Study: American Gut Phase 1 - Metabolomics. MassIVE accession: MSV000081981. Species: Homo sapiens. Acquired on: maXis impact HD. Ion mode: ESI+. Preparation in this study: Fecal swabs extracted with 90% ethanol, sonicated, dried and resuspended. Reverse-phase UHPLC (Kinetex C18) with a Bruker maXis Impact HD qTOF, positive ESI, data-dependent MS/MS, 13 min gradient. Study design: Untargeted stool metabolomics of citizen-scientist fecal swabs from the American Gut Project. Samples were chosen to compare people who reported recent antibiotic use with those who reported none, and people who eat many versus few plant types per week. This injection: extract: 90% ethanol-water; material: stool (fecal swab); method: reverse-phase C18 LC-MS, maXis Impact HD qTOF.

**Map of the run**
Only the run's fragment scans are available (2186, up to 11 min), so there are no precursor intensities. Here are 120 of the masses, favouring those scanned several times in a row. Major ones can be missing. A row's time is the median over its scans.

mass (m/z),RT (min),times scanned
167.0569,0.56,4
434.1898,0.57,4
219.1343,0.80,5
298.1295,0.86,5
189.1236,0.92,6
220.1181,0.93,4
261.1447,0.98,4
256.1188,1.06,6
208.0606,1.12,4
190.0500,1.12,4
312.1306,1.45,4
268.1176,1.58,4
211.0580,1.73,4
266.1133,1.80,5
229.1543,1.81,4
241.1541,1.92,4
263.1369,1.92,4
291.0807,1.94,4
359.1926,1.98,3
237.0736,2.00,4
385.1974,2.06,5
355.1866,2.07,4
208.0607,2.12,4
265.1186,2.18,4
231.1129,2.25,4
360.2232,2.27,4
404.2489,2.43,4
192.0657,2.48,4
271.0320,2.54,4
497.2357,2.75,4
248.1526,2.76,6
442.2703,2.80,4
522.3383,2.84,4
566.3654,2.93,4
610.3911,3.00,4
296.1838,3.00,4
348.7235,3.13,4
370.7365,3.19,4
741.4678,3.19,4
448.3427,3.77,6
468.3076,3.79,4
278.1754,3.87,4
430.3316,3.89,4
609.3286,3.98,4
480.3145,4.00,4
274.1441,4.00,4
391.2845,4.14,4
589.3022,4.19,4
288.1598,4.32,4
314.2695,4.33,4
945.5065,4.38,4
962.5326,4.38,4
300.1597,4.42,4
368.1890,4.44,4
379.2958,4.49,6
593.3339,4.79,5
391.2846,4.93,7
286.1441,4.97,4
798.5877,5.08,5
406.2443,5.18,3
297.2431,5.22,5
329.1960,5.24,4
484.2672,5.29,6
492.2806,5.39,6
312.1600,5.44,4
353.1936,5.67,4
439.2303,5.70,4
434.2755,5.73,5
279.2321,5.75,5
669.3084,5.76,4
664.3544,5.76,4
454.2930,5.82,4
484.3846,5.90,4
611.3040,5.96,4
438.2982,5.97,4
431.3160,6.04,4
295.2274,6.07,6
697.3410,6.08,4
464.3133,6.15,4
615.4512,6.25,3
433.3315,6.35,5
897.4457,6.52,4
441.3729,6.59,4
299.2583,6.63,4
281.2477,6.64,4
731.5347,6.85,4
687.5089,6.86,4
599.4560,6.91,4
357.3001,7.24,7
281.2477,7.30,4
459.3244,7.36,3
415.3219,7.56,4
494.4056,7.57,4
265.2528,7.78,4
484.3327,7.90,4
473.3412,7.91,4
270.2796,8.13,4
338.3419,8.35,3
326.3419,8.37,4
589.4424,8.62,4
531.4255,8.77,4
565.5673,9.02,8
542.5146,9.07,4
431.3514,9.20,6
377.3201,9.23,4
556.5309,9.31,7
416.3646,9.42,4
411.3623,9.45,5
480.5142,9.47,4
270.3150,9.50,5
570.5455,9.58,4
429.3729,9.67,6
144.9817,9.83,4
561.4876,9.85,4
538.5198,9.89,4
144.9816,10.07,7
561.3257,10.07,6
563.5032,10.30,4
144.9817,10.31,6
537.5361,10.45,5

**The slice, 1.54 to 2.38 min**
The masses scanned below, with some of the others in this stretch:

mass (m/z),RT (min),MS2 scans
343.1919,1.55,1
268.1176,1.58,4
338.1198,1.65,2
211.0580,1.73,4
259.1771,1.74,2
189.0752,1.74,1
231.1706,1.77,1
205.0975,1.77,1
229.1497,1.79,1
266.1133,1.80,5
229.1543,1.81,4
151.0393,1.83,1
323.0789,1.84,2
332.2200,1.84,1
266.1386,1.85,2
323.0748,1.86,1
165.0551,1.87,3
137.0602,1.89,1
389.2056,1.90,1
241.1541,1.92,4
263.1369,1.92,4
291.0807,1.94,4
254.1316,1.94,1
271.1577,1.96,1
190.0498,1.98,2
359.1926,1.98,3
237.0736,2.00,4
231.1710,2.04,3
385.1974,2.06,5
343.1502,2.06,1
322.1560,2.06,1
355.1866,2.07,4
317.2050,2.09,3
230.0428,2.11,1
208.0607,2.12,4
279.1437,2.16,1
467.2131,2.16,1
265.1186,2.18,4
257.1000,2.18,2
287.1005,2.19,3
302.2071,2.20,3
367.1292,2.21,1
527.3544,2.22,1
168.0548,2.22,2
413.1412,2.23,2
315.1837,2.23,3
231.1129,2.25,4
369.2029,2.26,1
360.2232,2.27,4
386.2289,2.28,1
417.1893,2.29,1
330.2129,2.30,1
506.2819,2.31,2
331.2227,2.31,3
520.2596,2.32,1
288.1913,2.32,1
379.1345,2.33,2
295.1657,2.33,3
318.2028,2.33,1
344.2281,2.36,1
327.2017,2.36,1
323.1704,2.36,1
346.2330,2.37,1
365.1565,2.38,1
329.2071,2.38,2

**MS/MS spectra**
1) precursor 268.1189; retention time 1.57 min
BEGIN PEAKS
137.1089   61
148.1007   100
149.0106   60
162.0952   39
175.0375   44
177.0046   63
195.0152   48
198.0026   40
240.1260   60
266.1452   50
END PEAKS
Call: No annotation.

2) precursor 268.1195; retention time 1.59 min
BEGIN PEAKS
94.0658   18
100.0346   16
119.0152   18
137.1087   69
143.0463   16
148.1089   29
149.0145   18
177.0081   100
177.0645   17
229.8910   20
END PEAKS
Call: No annotation.

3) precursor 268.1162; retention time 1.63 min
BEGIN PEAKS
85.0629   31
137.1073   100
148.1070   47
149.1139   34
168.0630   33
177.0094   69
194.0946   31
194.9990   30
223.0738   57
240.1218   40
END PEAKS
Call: Losses from the precursor: CO to 240.1218. Fragments with one fitting formula: 137.1073 C8H13N2+.

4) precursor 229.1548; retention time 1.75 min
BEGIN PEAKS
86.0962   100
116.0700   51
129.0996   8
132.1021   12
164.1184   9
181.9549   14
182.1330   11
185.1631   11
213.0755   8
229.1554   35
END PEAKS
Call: Ion C11H21N2O3+, likely [M+H]+ of C11H20N2O3; structure open. Class: Carboxylic acids and derivatives.
Peaks:
  86.0962 C5H12N+
  116.0700 C5H10NO2+
  132.1021 C6H14NO2+ loss of C5H7NO
  229.1554 C11H21N2O3+ (precursor)
Candidates for C11H20N2O3 [M+H]+, with the chance of each:
  Leucylproline, CC(C)CC(N)C(=O)N1CCCC1C(=O)O: 7%
  H-Ile-Pro-OH, CCC(C)C(N)C(=O)N1CCCC1C(=O)O: 4%
  not listed: 89%

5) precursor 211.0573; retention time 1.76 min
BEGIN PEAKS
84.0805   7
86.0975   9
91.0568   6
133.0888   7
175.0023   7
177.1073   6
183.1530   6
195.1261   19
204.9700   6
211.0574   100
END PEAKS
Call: Unknown.

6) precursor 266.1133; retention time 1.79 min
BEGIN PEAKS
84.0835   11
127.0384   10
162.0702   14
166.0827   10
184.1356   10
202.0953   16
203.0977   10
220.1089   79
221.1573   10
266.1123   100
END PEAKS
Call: Tentative composition C12H16N3O4+. Class: Carboxylic acids and derivatives.
Peaks:
  127.0384 C6H7O3+
  166.0827 C4H12N3O4+
  220.1089 C11H14N3O2+ loss of CH2O2
  266.1123 C12H16N3O4+ (precursor)

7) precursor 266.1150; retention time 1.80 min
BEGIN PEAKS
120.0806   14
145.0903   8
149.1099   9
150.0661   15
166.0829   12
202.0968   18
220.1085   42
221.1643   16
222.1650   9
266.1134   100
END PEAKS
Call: Losses from the precursor: CH2O2 to 220.1085. Fragments with one fitting formula: 120.0806 C8H10N+. Possible markers: 120.0806 (phenylalanine immonium).

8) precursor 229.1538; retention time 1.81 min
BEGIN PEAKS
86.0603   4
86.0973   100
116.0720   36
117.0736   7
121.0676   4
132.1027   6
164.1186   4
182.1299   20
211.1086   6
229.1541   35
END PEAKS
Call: Ion C11H21N2O3+, likely [M+H]+ of C11H20N2O3; structure open. Class: Carboxylic acids and derivatives. A better scan would help confirm this.
Peaks:
  86.0973 C5H12N+
  132.1027 C6H14NO2+ loss of C5H7NO
  229.1541 C11H21N2O3+ (precursor)

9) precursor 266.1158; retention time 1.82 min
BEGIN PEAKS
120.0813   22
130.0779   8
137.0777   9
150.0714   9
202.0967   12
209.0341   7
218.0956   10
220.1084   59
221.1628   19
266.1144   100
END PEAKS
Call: Fragments with one fitting formula: 120.0813 C8H10N+. Possible markers: 120.0813 (phenylalanine immonium).

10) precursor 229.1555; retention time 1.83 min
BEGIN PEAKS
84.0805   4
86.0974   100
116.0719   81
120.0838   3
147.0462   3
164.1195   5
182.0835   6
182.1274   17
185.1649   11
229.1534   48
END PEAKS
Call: Ion C11H21N2O3+, likely [M+H]+ of C11H20N2O3; structure open. Class: Carboxylic acids and derivatives. A better scan would help confirm this.
Peaks:
  86.0974 C5H12N+
  185.1649 C10H21N2O+ loss of CO2
  229.1534 C11H21N2O3+ (precursor)
Candidates for C11H20N2O3 [M+H]+, with the chance of each:
  H-Ile-Pro-OH, CCC(C)C(N)C(=O)N1CCCC1C(=O)O: 26%
  Leucylproline, CC(C)CC(N)C(=O)N1CCCC1C(=O)O: 15%
  not listed: 59%

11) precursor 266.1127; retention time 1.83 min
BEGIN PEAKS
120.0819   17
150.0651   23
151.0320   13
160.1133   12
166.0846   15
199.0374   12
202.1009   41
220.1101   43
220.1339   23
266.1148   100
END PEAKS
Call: Unassigned.

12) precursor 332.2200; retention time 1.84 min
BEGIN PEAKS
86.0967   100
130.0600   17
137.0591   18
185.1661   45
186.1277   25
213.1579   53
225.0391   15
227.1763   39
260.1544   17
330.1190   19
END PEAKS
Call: Fragments with one fitting formula: 86.0967 C5H12N+. Possible markers: 86.0967 (leucine or isoleucine immonium).

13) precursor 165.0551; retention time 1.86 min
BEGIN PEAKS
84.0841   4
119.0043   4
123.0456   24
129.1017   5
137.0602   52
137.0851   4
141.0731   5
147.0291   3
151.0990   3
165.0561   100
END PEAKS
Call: Tentative composition C9H9O3+.
Peaks:
  137.0602 C8H9O2+ loss of CO
  165.0561 C9H9O3+ (precursor)

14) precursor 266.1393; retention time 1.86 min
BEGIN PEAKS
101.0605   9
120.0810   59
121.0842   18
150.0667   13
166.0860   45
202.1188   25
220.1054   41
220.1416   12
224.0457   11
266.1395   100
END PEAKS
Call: Tentative composition C14H20NO4+. A better scan would help confirm this.

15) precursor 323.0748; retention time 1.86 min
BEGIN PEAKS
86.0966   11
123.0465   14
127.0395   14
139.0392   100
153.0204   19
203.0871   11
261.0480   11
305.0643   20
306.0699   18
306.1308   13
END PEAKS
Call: Losses from the precursor: H2O to 305.0643. Fragments with one fitting formula: 139.0392 C7H7O3+, 127.0395 C6H7O3+, 86.0966 C5H12N+.

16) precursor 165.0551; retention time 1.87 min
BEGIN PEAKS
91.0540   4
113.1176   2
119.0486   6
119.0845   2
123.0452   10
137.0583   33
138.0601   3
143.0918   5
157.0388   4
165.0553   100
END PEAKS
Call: Tentative composition C9H9O3+. A better scan would help confirm this.

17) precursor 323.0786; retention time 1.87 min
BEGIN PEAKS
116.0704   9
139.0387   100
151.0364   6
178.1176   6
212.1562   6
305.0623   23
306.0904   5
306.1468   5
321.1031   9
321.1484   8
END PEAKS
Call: Fragments with one fitting formula: 139.0387 C7H7O3+, 116.0704 C5H10NO2+.

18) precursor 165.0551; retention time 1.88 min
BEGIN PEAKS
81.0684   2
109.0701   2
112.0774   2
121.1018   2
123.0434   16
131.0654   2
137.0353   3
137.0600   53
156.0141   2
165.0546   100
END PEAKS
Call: Tentative composition C9H9O3+. A better scan would help confirm this.
Peaks:
  123.0434 C7H7O2+ loss of C2H2O
  137.0600 C8H9O2+ loss of CO
  165.0546 C9H9O3+ (precursor)

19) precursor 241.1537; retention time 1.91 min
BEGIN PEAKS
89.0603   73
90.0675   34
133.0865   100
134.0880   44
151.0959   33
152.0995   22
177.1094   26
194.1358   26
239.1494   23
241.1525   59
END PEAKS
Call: Fragments with one fitting formula: 133.0865 C6H13O3+, 89.0603 C4H9O2+. Possible markers: 133.0865 (polyethylene glycol unit), 89.0603 (polyethylene glycol unit).

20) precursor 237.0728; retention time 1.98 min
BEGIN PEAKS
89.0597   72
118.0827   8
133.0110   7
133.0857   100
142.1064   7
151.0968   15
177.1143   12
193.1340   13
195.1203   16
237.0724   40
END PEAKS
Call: Tentative composition C10H14NaO5+. This ion alone may not settle the call.
Peaks:
  89.0597 C4H9O2+
  133.0110 C2H6NaO5+
  133.0857 C6H13O3+
  237.0724 C10H14NaO5+ (precursor)

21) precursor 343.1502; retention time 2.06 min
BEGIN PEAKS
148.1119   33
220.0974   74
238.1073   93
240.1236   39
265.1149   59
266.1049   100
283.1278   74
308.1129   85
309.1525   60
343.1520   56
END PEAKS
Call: Tentative composition C15H23N2O7+.

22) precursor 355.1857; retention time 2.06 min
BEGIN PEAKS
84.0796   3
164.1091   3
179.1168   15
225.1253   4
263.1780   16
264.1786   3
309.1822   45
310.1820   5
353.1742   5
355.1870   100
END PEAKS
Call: Tentative composition C17H27N2O6+. A better scan would help confirm this.

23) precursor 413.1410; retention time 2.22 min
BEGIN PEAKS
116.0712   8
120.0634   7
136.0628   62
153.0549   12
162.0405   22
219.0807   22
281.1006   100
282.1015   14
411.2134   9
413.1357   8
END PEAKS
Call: [M+H]+ of C15H20N6O8; best candidate, uncertain: N6-Threonylcarbamoyladenosine, CC(O)C(NC(=O)Nc1ncnc2c1ncn2C1OC(CO)C(O)C1O)C(=O)O. Class: Purine nucleosides.
Peaks:
  116.0712 C5H10NO2+
  153.0549 C8H9O3+
  281.1006 C12H15N3O5+•
Candidates for C15H20N6O8 [M+H]+, with the chance of each:
  N6-Threonylcarbamoyladenosine, CC(O)C(NC(=O)Nc1ncnc2c1ncn2C1OC(CO)C(O)C1O)C(=O)O: 51%
  CC(O)C(NC(=O)Nc1ncnc2c1ncn2C1(CO)OCC(O)C1O)C(=O)O: 7%
  CC(O)C(NC(=O)Nc1ncnc2c1ncn2C1(O)COC(CO)C1O)C(=O)O: 6%
  not listed: 36%

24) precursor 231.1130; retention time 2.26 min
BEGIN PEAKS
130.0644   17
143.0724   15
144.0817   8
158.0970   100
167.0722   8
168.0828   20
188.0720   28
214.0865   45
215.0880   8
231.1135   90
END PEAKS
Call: Likely Tetrahydroharman-3-carboxylic acid, CC1NC(C(=O)O)Cc2c1[nH]c1ccccc21 (C13H14N2O2, [M+H]+). Class: Harmala alkaloids. A better scan would help confirm this.
Peaks:
  130.0644 C9H8N+ indolylmethyl (quinolinium)
  143.0724 C10H9N+•
  144.0817 C10H10N+ loss of C3H5NO2
  158.0970 C11H12N+ loss of C2H3NO2
  214.0865 C13H12NO2+ loss of NH3
  231.1135 C13H15N2O2+ (precursor)
Candidates for C13H14N2O2 [M+H]+, with the chance of each:
  Tetrahydroharman-3-carboxylic acid, CC1NC(C(=O)O)Cc2c1[nH]c1ccccc21: 80%
  not listed: 20%

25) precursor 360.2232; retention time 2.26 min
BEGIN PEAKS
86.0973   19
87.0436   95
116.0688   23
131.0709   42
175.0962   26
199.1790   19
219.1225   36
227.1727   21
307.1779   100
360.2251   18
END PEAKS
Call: Fragments with one fitting formula: 131.0709 C6H11O3+, 87.0436 C4H7O2+.

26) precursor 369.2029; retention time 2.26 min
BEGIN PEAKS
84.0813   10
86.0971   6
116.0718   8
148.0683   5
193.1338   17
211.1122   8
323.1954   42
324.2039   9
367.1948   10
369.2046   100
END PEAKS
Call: Fragments with one fitting formula: 86.0971 C5H12N+, 84.0813 C5H10N+. Possible markers: 84.0813 (lysine or pipecolate immonium).

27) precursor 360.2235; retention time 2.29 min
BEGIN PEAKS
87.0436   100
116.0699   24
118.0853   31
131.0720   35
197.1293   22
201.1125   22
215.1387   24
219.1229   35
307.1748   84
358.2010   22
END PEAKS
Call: Fragments with one fitting formula: 87.0436 C4H7O2+.

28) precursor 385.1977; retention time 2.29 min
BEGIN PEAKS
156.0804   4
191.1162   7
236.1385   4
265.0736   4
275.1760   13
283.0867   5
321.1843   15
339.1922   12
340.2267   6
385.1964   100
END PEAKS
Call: Losses from the precursor: CH2O2 to 339.1922. Fragments with one fitting formula: 156.0804 C11H10N+.

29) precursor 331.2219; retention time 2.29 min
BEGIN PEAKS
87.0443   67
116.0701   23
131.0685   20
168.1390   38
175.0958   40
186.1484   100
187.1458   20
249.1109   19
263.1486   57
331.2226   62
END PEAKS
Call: Fragments with one fitting formula: 168.1390 C10H18NO+, 87.0443 C4H7O2+.

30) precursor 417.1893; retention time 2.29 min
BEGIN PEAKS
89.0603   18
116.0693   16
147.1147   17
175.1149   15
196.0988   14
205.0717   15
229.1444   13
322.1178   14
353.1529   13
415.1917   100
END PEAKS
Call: Fragments with one fitting formula: 89.0603 C4H9O2+. Possible markers: 89.0603 (polyethylene glycol unit).

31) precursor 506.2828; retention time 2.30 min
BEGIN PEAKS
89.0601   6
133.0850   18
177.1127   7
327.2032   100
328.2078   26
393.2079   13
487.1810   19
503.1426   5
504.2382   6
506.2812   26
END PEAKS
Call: Tentative composition C20H44NO13+. A better scan would help confirm this.
Peaks:
  89.0601 C4H9O2+
  177.1127 C8H17O4+
  327.2032 C17H29NO5+•
  506.2812 C20H44NO13+ (precursor)

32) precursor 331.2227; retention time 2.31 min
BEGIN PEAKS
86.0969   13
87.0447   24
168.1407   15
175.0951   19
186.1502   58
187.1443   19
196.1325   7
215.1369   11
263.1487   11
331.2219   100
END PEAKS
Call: Tentative composition C16H31N2O5+. This spectrum alone may not be enough to confirm it.

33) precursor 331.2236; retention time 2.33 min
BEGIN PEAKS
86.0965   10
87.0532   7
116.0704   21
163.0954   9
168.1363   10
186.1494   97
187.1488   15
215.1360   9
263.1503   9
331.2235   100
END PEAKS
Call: Fragments with one fitting formula: 116.0704 C5H10NO2+, 86.0965 C5H12N+. Formula candidates: C16H31N2O5+ 0.25.

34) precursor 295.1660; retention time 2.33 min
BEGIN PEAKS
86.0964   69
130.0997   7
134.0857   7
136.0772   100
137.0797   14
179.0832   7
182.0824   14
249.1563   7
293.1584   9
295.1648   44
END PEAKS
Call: Ion C15H23N2O4+, likely [M+H]+ of C15H22N2O4; structure open.

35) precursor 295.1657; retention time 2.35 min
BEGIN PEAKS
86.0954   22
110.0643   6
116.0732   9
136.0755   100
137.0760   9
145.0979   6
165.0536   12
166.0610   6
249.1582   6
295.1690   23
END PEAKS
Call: Ion C15H23N2O4+, likely [M+H]+ of C15H22N2O4; structure open. Class: Carboxylic acids and derivatives.
Peaks:
  136.0755 C8H10NO+
  145.0979 C6H13N2O2+
Candidates for C15H22N2O4 [M+H]+, with the chance of each:
  H-Tyr-Leu-OH, CC(C)CC(NC(=O)C(N)Cc1ccc(O)cc1)C(=O)O: 14%
  H-Tyr-Ile-OH, CCC(C)C(NC(=O)C(N)Cc1ccc(O)cc1)C(=O)O: 5%
  H-Leu-Tyr-OH, CC(C)CC(N)C(=O)NC(Cc1ccc(O)cc1)C(=O)O: 4%
  not listed: 77%

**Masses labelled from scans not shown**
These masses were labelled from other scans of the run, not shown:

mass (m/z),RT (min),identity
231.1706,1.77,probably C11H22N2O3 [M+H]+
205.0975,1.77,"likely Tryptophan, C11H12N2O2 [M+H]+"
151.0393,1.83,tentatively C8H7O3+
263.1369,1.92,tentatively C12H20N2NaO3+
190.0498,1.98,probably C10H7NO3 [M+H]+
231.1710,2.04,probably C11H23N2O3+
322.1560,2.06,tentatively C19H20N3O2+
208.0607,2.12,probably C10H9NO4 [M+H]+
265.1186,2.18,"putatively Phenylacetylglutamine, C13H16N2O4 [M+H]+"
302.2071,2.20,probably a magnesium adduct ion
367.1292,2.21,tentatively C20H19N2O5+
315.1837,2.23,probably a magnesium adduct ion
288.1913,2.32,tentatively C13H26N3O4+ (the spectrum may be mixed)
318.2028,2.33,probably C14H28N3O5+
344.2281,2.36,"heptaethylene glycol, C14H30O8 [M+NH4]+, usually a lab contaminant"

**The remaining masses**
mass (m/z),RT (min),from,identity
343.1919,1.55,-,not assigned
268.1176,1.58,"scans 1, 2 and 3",not assigned
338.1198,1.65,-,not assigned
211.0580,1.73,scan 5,not assigned
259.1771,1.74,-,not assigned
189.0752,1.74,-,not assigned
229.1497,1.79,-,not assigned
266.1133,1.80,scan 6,tentatively C12H16N3O4+
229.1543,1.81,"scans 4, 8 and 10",probably C11H20N2O3 [M+H]+
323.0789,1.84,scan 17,not assigned
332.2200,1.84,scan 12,not assigned
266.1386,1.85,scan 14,tentatively C14H20NO4+
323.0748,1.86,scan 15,not assigned
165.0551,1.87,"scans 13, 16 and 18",tentatively C9H9O3+
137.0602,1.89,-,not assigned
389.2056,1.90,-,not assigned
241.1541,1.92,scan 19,not assigned
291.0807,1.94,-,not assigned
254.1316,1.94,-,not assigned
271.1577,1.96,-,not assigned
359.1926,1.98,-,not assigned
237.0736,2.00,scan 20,tentatively C10H14NaO5+
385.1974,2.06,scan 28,not assigned
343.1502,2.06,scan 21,tentatively C15H23N2O7+
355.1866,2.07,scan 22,tentatively C17H27N2O6+
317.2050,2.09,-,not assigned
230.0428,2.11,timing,probably [M+Na]+ of the molecule that gives 208.0607 (C10H9NO4)
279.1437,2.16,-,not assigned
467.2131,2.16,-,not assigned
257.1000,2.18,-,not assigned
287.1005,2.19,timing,probably [M+Na]+ of the molecule that gives 265.1186 (putatively Phenylacetylglutamine)
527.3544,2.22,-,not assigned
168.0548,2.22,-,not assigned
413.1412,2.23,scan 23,"tentatively N6-Threonylcarbamoyladenosine, C15H20N6O8 [M+H]+"
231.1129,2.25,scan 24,"likely Tetrahydroharman-3-carboxylic acid, C13H14N2O2 [M+H]+"
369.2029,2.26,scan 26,not assigned
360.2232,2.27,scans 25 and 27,not assigned
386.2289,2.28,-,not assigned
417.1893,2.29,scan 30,not assigned
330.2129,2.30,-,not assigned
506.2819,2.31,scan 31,tentatively C20H44NO13+
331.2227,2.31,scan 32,tentatively C16H31N2O5+
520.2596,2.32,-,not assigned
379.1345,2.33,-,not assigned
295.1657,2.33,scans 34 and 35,probably C15H22N2O4 [M+H]+
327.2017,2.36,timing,"probably [M+H]+ of the molecule that gives 344.2281 (heptaethylene glycol), usually a lab contaminant"
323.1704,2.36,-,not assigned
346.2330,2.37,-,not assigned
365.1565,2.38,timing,"probably [M+K]+ of the molecule that gives 344.2281 (heptaethylene glycol), usually a lab contaminant"
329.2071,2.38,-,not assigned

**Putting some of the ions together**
- At 2.12 min, 2 masses probably come from one molecule, C10H9NO4: 208.0607 [M+H]+ and 230.0428 [M+Na]+.
- At 2.18 min, 2 masses probably come from one molecule, putatively Phenylacetylglutamine (C13H16N2O4): 265.1186 [M+H]+ and 287.1005 [M+Na]+.
- At 2.36 min, 3 masses probably come from one molecule, heptaethylene glycol (C14H30O8), usually a lab contaminant: 344.2281 [M+NH4]+, 327.2017 [M+H]+ and 365.1565 [M+K]+.